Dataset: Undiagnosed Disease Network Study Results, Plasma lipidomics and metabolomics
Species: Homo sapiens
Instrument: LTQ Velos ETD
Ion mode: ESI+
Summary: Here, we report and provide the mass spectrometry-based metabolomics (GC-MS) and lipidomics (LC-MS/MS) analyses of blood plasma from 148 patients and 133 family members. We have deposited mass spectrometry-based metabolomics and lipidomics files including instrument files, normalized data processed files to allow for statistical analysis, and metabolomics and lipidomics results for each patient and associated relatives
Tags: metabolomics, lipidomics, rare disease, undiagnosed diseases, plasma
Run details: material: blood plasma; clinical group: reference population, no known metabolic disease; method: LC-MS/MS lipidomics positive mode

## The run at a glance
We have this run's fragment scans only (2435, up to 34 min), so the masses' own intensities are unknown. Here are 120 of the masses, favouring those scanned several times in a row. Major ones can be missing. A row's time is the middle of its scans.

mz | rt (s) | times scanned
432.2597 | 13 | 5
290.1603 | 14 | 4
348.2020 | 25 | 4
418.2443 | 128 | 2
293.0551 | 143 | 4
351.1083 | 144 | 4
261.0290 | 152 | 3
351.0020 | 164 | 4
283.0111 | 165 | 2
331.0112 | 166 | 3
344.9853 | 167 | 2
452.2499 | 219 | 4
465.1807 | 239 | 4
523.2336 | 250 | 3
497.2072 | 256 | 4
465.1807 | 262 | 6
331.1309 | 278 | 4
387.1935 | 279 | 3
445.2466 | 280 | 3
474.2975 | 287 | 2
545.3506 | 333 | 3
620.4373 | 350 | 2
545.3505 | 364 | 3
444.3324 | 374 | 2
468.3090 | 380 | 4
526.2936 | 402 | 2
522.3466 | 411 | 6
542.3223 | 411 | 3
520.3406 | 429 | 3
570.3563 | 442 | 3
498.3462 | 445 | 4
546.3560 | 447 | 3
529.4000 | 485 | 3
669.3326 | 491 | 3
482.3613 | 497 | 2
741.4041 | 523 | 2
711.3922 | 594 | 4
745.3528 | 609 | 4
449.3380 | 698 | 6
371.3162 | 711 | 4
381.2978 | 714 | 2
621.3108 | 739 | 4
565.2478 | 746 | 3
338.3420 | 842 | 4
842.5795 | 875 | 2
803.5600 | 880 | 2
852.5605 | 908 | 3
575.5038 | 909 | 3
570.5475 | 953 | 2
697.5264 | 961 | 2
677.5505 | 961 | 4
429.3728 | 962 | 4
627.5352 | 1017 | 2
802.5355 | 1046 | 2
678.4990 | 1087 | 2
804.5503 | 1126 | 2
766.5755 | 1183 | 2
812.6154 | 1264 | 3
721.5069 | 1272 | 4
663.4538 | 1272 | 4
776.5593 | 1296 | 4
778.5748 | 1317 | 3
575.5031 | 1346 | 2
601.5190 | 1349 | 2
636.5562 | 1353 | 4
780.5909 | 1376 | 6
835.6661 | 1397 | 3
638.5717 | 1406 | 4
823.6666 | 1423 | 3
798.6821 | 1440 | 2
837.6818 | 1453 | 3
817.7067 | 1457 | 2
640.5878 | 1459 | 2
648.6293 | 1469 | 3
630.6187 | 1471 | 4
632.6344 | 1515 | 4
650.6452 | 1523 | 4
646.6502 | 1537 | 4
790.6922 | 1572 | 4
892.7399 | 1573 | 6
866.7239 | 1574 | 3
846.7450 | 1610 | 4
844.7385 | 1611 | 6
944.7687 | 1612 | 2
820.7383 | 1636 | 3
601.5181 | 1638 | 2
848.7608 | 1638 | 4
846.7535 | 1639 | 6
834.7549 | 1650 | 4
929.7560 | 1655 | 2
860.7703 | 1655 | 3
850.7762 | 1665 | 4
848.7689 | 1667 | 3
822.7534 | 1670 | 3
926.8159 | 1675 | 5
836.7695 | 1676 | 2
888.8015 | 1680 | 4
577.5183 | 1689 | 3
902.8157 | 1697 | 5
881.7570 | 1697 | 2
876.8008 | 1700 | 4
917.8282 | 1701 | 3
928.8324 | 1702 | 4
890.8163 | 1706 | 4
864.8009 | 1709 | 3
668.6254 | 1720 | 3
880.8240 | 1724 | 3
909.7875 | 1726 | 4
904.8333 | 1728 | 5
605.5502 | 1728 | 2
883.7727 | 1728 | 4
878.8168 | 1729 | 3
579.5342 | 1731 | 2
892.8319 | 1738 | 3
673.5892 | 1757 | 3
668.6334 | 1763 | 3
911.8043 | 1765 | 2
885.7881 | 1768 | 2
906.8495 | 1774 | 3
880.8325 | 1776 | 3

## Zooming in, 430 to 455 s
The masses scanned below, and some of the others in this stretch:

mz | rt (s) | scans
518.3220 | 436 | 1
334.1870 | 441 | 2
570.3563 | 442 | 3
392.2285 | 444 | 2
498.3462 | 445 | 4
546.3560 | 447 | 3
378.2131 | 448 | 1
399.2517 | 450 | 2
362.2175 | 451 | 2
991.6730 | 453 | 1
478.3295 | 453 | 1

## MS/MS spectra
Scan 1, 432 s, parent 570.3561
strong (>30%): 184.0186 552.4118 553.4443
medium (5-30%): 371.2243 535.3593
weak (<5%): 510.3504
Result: Best ion formula, uncertain: C30H53NO7P+. A better scan would help confirm this. Much of the strong signal is not assigned to this ion.

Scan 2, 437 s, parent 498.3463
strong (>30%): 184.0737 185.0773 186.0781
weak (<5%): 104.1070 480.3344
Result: Best ion formula, uncertain: C24H51NO7P+. The selected precursor is its M+2 isotope peak. Estimated probability 0.85.

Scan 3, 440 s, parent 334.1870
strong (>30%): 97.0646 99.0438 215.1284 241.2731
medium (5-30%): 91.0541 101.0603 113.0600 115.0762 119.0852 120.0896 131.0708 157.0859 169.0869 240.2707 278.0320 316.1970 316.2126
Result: Ion C15H28NO7+, likely [M+NH4]+ of C15H24O7; structure open. A better scan would help confirm this. Estimated probability 0.75.

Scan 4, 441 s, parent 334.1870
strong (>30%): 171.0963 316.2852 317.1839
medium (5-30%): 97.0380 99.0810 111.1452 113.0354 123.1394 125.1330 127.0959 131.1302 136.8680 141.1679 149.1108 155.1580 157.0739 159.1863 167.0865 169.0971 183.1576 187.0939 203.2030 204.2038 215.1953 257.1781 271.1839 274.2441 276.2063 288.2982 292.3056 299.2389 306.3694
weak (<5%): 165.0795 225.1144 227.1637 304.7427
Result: The ion is C15H28NO7+. A better scan would help confirm this.

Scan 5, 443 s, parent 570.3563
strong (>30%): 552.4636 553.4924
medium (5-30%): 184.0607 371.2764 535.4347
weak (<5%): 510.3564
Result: The ion is C30H53NO7P+. A better scan would help confirm this. Much of the strong signal is not assigned to this ion.

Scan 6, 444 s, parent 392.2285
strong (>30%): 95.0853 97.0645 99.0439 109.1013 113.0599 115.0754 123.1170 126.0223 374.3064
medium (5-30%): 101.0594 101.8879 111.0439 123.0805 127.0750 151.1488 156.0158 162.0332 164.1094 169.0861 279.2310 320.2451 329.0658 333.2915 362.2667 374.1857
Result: Best ion formula, uncertain: C18H34NO8+. A better scan would help confirm this. Estimated probability 0.76.

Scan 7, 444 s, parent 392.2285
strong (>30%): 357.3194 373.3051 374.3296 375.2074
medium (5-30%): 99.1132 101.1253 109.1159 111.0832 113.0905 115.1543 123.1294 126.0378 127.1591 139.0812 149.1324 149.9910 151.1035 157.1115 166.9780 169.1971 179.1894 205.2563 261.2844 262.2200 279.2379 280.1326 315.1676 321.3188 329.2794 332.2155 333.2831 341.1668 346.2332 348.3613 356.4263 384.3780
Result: Best ion formula, uncertain: C18H34NO8+. A better scan would help confirm this.

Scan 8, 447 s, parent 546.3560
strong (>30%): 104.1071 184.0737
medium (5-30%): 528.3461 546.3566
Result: Likely the lipid LPC 20:3 (C28H52NO7P, [M+H]+). Estimated probability 0.72.

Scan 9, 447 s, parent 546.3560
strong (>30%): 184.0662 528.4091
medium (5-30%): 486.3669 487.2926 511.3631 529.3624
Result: Best ion formula, uncertain: C28H53NO7P+. A better scan would help confirm this. Much of the strong signal is not assigned to this ion.

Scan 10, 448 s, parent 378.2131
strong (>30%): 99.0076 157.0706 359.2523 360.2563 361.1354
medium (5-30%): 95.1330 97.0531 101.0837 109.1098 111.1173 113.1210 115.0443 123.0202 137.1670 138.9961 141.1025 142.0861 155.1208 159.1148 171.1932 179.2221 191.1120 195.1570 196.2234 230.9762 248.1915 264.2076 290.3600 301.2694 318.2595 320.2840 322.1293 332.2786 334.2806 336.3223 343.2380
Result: Low-mass fragments fit 141.1025 C7H13N2O+, 111.1173 C8H15+, 99.0076 C4H3O3+.

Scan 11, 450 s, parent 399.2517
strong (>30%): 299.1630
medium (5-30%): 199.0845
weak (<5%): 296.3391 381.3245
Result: Likely Tri(butoxyethyl)phosphate, CCCCOCCOP(=O)(OCCOCCCC)OCCOCCCC (C18H39O7P, [M+H]+). Estimated probability 0.85. Likely class: Organic phosphoric acids and derivatives. A better scan would help confirm this.
Ranked candidates for C18H39O7P [M+H]+: Tri(butoxyethyl)phosphate, CCCCOCCOP(=O)(OCCOCCCC)OCCOCCCC: 85%; other: 15%

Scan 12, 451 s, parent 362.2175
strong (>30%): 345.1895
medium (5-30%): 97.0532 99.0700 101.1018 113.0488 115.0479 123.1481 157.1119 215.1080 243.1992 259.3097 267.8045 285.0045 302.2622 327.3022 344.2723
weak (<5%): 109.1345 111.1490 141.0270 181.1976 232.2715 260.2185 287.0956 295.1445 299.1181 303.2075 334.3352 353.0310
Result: The ion is C17H32NO7+. A better scan would help confirm this.

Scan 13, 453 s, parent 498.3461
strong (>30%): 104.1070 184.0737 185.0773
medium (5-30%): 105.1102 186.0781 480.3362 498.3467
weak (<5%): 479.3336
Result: The ion is C24H51NO7P+. Estimated probability 0.91. Likely class: Glycerophospholipids. The selected precursor is its M+2 isotope peak.

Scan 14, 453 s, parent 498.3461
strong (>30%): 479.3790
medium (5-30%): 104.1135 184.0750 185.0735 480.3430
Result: Best ion formula, uncertain: C24H51NO7P+. The selected precursor is its M+2 isotope peak.

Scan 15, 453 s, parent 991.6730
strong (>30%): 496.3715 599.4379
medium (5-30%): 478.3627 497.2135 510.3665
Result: Best ion formula, uncertain: C48H101N2O14P2+. A better scan would help confirm this. Estimated probability 0.81.

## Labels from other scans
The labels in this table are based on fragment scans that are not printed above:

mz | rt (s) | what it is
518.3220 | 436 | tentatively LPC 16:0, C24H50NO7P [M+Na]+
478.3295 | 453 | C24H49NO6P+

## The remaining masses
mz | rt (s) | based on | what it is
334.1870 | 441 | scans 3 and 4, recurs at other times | probably C15H24O7 [M+NH4]+ (perhaps background, or a peak's tail)
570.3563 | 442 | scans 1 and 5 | tentatively C30H53NO7P+ (the spectrum may be mixed)
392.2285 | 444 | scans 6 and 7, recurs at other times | tentatively C18H34NO8+ (perhaps background, or a peak's tail)
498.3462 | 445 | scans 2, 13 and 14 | perhaps an isotope peak of C24H51NO7P+
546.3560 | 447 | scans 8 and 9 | likely LPC 20:3, C28H52NO7P [M+H]+
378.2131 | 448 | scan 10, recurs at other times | unlabelled (perhaps background, or a peak's tail)
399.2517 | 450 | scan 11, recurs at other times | likely Tri(butoxyethyl)phosphate, C18H39O7P [M+H]+, usually a lab contaminant (perhaps background, or a peak's tail)
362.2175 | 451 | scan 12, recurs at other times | probably C17H32NO7+ (perhaps background, or a peak's tail)
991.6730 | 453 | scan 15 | tentatively C48H101N2O14P2+